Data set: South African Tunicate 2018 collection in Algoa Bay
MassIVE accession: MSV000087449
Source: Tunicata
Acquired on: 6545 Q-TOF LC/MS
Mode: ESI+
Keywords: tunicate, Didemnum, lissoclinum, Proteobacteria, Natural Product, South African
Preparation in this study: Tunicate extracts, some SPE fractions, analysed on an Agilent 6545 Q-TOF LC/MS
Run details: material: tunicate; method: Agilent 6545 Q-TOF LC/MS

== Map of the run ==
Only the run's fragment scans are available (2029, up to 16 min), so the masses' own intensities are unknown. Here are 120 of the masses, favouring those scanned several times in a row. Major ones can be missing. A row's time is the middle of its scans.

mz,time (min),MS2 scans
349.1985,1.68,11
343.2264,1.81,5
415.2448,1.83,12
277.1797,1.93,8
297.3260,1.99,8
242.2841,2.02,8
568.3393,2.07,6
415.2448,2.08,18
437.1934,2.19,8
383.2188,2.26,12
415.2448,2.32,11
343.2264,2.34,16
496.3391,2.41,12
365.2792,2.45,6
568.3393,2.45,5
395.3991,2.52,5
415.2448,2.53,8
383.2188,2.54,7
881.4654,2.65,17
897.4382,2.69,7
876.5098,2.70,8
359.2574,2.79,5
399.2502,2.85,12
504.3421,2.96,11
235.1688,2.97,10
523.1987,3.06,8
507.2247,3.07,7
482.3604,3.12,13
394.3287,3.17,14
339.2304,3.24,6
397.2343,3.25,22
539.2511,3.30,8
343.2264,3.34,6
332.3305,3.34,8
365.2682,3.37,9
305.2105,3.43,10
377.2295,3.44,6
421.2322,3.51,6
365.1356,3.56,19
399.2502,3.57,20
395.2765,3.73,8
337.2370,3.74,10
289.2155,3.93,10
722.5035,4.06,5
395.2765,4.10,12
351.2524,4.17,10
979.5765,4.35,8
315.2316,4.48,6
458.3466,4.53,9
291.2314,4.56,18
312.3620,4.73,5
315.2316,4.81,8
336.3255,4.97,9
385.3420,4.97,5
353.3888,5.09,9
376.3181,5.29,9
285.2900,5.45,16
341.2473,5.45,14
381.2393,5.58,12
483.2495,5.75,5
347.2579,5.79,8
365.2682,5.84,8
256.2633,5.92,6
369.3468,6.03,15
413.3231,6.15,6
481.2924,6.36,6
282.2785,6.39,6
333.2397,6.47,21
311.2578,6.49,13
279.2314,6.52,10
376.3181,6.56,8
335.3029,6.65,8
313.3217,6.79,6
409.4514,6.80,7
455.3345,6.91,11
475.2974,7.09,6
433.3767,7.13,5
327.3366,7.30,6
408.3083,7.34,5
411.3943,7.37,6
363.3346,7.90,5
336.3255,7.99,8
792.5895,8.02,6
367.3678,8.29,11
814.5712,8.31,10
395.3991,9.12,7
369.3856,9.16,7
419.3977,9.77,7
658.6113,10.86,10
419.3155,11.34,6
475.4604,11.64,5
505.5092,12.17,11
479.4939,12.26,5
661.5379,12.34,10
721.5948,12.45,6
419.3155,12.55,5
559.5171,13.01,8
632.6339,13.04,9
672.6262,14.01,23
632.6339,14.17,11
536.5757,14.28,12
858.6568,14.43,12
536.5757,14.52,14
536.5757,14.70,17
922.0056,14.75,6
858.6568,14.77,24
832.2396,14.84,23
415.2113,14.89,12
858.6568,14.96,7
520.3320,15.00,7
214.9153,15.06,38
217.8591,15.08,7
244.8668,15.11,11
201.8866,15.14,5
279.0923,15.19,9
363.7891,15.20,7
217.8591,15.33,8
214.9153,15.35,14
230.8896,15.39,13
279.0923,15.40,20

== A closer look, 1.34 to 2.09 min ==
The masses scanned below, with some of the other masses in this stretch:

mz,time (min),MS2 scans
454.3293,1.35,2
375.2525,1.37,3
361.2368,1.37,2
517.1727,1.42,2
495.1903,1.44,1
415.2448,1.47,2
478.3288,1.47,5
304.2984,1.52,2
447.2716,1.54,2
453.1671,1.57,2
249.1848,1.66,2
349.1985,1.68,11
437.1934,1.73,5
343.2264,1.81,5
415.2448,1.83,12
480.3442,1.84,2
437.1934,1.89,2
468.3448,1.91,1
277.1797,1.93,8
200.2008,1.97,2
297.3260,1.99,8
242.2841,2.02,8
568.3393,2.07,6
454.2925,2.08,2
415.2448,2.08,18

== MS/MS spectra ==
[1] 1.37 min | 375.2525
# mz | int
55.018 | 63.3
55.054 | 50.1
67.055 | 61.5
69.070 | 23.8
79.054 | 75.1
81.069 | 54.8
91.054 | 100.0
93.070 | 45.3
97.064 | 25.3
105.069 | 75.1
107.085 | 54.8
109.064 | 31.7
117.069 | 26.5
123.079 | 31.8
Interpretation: Fragments: 105.069 C8H9+, 91.054 C7H7+, 79.054 C6H7+, 55.018 C3H3O+. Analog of Corticosterone (CC12CCC(=O)C=C1CCC1C2C(O)CC2(C)C(C(=O)CO)CCC12); mass difference +28.0313, +C2H4. 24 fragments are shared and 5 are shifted. Formula C23H34O4, [M+H]+. The scaffold is a hypothesis.

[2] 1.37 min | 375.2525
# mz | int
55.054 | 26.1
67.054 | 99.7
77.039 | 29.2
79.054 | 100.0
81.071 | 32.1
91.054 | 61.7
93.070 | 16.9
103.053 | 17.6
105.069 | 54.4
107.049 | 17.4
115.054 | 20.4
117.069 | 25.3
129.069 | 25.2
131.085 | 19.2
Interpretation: Ion C23H35O4+, likely [M+H]+ of C23H34O4; structure open. Confidence 0.71.

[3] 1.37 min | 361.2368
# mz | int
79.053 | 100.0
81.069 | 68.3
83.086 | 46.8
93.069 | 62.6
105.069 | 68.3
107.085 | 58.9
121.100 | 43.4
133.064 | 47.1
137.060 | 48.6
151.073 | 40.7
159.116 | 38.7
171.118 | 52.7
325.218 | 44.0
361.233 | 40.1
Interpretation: Ion C22H33O4+, likely [M+H]+ of C22H32O4; structure open. Confidence 0.84.

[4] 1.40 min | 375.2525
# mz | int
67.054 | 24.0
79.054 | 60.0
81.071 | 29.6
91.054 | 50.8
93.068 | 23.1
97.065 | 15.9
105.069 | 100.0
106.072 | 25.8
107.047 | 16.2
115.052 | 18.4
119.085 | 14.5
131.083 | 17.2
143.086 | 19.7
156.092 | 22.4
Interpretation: The ion is C23H35O4+. Confidence 1.00.

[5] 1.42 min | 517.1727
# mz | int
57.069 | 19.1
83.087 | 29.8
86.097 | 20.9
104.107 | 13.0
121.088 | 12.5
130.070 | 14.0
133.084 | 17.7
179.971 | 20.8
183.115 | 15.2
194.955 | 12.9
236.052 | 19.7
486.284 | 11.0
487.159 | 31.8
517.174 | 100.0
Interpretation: Losses from the precursor: CH2O to 487.159. By mass alone: 104.107 C5H14NO+, 86.097 C5H12N+, 57.069 C4H9+. Commonly read as 104.107 (choline), 86.097 (leucine or isoleucine immonium), though other structures fit.

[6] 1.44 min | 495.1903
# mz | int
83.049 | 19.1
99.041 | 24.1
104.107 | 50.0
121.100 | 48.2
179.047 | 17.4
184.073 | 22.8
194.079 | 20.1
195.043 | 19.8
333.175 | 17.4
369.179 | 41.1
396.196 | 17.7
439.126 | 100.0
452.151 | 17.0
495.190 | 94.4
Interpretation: Losses from the precursor: C4H8 to 439.126. By mass alone: 121.100 C9H13+, 104.107 C5H14NO+, 83.049 C5H7O+. Commonly read as 104.107 (choline), though other structures fit.

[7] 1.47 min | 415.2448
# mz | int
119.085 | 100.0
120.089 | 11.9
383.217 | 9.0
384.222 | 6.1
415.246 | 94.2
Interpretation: By mass alone: 119.085 C9H11+.

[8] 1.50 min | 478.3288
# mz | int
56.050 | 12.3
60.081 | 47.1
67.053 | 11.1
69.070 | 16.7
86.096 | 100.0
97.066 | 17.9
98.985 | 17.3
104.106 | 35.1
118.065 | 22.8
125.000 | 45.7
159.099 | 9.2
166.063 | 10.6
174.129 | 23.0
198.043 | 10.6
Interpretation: Assigned ions: 125.000 C2H6O4P+, 104.106 C5H14NO+, 86.096 C5H12N+, 60.081 C3H10N+. Best ion formula, uncertain: C24H49NO6P+. Confidence 0.90.

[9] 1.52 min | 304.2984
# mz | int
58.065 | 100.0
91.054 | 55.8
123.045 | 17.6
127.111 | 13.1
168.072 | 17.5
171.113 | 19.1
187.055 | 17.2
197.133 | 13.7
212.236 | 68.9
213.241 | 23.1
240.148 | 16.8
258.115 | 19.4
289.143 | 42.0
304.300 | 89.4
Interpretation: Assigned product ions: 212.236 C14H30N+, 58.065 C3H8N+. [M]+ of C21H38N; a weak lead is Benzododecinium, CCCCCCCCCCCC[N+](C)(C)Cc1ccccc1 or something close to it.

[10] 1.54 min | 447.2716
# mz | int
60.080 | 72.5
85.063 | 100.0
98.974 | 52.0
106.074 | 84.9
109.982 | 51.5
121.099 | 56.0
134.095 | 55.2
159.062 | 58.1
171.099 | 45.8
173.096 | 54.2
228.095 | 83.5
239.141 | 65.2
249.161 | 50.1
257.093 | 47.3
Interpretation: By mass alone: 134.095 C9H12N+, 60.080 C3H10N+.

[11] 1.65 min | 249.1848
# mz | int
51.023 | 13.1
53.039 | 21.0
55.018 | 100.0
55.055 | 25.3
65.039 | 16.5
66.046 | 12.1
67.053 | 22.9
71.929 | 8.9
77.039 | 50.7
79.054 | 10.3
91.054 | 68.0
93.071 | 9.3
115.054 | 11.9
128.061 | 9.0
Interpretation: Fragment formulas: 91.054 C7H7+, 55.018 C3H3O+. Ion C16H25O2+, likely [M+H]+ of C16H24O2; structure open. Confidence 0.82.

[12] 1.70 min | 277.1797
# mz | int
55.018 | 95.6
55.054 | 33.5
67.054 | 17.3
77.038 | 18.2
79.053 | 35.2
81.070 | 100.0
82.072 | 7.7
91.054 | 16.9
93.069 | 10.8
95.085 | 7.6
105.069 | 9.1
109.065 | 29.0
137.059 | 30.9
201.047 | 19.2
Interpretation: Fragments: 81.070 C6H9+, 79.053 C6H7+, 55.054 C4H7+, 55.018 C3H3O+. The ion is C17H25O3+. Confidence 0.95.

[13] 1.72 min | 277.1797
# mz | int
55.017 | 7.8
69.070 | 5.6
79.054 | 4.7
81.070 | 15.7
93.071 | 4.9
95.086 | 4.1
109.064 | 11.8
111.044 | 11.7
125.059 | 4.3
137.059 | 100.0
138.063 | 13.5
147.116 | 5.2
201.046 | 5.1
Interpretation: Assigned product ions: 137.059 C8H9O2+, 111.044 C6H7O2+, 109.064 C7H9O+, 81.070 C6H9+. The ion is C17H25O3+. Confidence 1.00.

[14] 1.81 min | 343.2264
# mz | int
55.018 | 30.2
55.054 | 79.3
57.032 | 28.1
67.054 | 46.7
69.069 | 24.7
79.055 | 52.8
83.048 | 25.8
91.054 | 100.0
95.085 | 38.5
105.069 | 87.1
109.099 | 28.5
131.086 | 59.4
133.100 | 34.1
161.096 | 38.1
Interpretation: The ion is C22H31O3+. Confidence 1.00.
Possible structures (probability): Trimegestone, CC(O)C(=O)C1(C)CCC2C3CCC4=CC(=O)CCC4=C3CCC21C as [M+H]+ (9%); CC(=O)CCC12C=CC(=O)C=C1CCC1C2CCC2(C)C(O)CCC12 as [M+H]+ (7%); Iloprost, CC#CCC(C)C(O)C=CC1C(O)CC2CC(=CCCCC(=O)O)CC21 as [M+H-H2O]+ (5%); none of these (79%)

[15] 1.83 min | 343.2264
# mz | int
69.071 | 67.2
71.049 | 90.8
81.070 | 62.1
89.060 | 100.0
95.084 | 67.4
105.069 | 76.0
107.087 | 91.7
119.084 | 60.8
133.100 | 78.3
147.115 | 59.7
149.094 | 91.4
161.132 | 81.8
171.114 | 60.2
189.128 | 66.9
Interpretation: The ion is C22H31O3+. Confidence 0.99.
Possible structures for C22H30O3 [M+H]+ (probability): Trimegestone, CC(O)C(=O)C1(C)CCC2C3CCC4=CC(=O)CCC4=C3CCC21C (21%); none of these (79%)

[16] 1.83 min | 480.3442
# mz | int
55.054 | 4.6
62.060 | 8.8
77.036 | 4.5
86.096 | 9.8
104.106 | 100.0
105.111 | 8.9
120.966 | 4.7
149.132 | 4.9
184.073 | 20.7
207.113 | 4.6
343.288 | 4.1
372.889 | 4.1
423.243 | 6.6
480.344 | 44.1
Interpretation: Probably LPC O-16:1, C24H50NO6P, as [M+H]+. Confidence 0.74.

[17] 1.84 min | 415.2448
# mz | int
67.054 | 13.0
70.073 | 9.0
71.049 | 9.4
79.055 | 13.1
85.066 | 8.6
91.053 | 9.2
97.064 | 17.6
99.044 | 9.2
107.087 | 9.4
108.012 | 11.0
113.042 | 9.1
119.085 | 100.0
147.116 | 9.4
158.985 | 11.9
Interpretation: By mass alone: 147.116 C11H15+, 119.085 C9H11+, 79.055 C6H7+, 71.049 C4H7O+, 67.054 C5H7+.

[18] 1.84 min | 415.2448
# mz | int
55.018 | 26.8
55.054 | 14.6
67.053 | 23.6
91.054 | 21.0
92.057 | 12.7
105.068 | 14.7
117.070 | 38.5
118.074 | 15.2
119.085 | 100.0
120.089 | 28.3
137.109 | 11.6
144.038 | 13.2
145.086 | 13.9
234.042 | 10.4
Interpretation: By mass alone: 119.085 C9H11+, 117.070 C9H9+, 91.054 C7H7+, 55.054 C4H7+, 55.018 C3H3O+. Commonly read as 91.054 (benzyl or tropylium), though other structures fit.

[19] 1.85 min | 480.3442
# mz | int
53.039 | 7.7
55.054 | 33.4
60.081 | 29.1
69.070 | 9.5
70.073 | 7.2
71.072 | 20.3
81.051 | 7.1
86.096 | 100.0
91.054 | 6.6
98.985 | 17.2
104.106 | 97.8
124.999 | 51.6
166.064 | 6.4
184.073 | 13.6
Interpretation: The ion is C24H51NO6P+. Confidence 1.00. Class: Glycerophospholipids.

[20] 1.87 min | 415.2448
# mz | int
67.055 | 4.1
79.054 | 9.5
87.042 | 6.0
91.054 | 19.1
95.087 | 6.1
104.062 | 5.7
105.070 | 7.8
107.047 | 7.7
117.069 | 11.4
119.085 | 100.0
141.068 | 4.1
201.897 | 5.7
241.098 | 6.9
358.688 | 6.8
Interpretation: By mass alone: 119.085 C9H11+, 117.069 C9H9+, 105.070 C8H9+, 91.054 C7H7+, 79.054 C6H7+. Commonly read as 91.054 (benzyl or tropylium), though other structures fit.

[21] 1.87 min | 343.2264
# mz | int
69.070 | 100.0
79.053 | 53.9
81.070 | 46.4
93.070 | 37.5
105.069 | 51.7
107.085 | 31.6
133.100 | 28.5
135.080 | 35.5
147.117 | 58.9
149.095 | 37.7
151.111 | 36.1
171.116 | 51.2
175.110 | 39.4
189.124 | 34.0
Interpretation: The ion is C22H31O3+. Confidence 0.99.

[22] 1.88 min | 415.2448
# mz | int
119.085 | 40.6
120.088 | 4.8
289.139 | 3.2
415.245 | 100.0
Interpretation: By mass alone: 119.085 C9H11+. Candidate ion formulas, none certain: C21H39N2O2S2+, score 0.19.

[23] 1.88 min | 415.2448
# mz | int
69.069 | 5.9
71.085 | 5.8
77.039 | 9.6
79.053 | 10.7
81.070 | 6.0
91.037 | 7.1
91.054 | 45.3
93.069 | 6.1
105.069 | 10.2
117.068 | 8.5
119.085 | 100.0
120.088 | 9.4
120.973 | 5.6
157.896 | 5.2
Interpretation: By mass alone: 119.085 C9H11+, 105.069 C8H9+, 91.054 C7H7+, 79.053 C6H7+, 77.039 C6H5+. Commonly read as 91.054 (benzyl or tropylium), though other structures fit. Candidate ion formulas, none certain: C20H35N2O7+, score 0.09.

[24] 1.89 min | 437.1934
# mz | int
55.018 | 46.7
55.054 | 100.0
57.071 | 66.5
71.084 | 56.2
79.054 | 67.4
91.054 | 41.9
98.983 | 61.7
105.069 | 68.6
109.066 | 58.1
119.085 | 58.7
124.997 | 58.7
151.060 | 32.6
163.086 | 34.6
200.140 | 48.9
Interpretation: Fragment formulas: 119.085 C9H11+, 105.069 C8H9+, 91.054 C7H7+, 79.054 C6H7+, 55.054 C4H7+, 55.018 C3H3O+. Best ion formula, uncertain: C24H30NaO6+. Confidence 0.81.

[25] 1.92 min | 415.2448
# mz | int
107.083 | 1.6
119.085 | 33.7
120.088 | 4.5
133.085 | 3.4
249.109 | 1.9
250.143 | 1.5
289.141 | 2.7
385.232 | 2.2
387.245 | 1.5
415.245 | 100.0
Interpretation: Best ion formula, uncertain: C23H36NaO5+. A better scan would help confirm this. Confidence 0.72.

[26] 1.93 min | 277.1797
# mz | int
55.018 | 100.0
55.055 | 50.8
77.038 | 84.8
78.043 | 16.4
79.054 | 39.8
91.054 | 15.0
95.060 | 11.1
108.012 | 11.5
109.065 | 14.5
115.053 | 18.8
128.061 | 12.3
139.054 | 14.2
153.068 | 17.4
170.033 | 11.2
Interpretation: The ion is C17H25O3+. Confidence 0.96.
Possible structures for C17H24O3 [M+H]+ (probability): Panaquinquecol 7, CCCCCCCC1OC1CC#CC#CC(=O)CCO (13%); Gymnasterkoreayne e, C=CCCCCCC=CC(O)C#CC#CC(O)C(C)O (7%); Methylmontiporate b, C=CCCCCCCCC#CC#CCOCC(=O)OC (6%); none of these (74%)

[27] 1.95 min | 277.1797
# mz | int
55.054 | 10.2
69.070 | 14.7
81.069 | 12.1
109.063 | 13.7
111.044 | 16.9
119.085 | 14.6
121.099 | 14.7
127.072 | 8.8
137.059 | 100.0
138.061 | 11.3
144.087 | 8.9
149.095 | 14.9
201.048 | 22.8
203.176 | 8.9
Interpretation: Peaks explained: 137.059 C8H9O2+, 111.044 C6H7O2+. The ion is C17H25O3+. Confidence 0.96.

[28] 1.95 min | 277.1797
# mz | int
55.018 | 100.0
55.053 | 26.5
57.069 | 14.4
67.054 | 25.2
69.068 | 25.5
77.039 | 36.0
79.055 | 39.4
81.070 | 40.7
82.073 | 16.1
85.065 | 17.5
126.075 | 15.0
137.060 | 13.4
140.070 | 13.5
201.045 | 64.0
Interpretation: The ion is C17H25O3+. Confidence 0.96.
Possible structures for C17H24O3 [M+H]+ (probability): Panaquinquecol 7, CCCCCCCC1OC1CC#CC#CC(=O)CCO (10%); Gymnasterkoreayne e, C=CCCCCCC=CC(O)C#CC#CC(O)C(C)O (6%); none of these (84%)

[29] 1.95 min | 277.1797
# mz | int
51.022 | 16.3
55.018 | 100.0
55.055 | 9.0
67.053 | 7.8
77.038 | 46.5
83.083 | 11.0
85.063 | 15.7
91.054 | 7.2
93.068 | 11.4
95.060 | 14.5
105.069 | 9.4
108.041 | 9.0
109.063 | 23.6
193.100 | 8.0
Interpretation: Best ion formula, uncertain: C17H25O3+. Confidence 0.75.

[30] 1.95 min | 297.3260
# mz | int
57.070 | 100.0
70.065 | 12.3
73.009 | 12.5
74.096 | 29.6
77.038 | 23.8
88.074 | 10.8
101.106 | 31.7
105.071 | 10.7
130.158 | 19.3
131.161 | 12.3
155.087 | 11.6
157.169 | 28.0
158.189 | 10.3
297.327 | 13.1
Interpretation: Fragment formulas: 157.169 C9H21N2+, 130.158 C8H20N+, 101.106 C5H13N2+, 74.096 C4H12N+, 70.065 C4H8N+, 57.070 C4H9+. Best ion formula, uncertain: C19H41N2+. Confidence 0.54.

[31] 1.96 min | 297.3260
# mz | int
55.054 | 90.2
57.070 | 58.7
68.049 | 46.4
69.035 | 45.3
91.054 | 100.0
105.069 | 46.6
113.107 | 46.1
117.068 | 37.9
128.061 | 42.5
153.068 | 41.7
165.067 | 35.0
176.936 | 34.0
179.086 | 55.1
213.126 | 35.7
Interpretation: By mass alone: 113.107 C6H13N2+, 91.054 C7H7+, 68.049 C4H6N+, 57.070 C4H9+, 55.054 C4H7+. Commonly read as 91.054 (benzyl or tropylium), though other structures fit. Candidate ion formulas, none certain: C19H41N2+, score 0.31.

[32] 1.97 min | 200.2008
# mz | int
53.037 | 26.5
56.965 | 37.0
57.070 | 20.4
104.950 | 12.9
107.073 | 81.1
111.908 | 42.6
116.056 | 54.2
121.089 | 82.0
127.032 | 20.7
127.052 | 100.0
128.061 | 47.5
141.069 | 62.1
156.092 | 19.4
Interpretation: Best ion formula, uncertain: C12H26NO+. Much of the strong signal is not assigned to this ion.

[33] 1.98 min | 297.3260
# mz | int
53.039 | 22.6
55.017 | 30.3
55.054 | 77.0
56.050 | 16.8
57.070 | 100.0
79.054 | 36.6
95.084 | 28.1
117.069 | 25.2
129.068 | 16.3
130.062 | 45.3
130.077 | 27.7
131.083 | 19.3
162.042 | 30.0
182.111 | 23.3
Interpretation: By mass alone: 95.084 C7H11+, 79.054 C6H7+, 57.070 C4H9+, 55.054 C4H7+, 55.017 C3H3O+.

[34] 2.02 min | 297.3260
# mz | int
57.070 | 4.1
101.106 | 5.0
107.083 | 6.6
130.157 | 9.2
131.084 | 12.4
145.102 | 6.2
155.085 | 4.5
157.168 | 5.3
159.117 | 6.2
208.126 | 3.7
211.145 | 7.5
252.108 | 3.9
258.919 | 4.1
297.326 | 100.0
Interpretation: By mass alone: 57.070 C4H9+.

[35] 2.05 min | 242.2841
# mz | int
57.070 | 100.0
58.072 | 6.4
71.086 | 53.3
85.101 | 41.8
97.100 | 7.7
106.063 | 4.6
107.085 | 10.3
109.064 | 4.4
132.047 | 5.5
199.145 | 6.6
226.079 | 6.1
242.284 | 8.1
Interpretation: The ion is C16H36N+. Confidence 1.00. Class: Organonitrogen compounds.

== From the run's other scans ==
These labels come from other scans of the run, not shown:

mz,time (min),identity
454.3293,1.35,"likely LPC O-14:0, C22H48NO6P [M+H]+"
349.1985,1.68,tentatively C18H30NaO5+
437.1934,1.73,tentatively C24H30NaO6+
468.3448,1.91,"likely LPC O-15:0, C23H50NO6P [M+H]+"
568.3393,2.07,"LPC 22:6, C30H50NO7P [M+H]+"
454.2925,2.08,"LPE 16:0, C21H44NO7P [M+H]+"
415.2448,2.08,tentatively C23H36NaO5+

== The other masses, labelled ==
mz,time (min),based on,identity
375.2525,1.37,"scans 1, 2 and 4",probably C23H34O4 [M+H]+
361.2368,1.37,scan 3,probably C22H32O4 [M+H]+
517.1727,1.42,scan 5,unlabelled
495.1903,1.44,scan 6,unlabelled
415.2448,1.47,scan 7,unlabelled
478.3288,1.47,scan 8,tentatively C24H49NO6P+
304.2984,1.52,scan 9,"tentatively Benzododecinium or an isomer, C21H38N [M]+, usually a lab contaminant"
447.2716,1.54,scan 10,unlabelled
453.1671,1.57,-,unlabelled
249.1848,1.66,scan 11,probably C16H24O2 [M+H]+
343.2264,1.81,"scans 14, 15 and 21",C22H31O3+
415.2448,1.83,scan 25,tentatively C23H36NaO5+
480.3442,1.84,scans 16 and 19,"likely LPC O-16:1, C24H50NO6P [M+H]+"
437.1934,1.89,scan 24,tentatively C24H30NaO6+
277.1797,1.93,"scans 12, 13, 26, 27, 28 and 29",C17H25O3+
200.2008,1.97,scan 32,tentatively C12H26NO+ (the spectrum may be mixed)
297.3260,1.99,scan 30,tentatively C19H41N2+
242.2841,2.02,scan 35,C16H36N+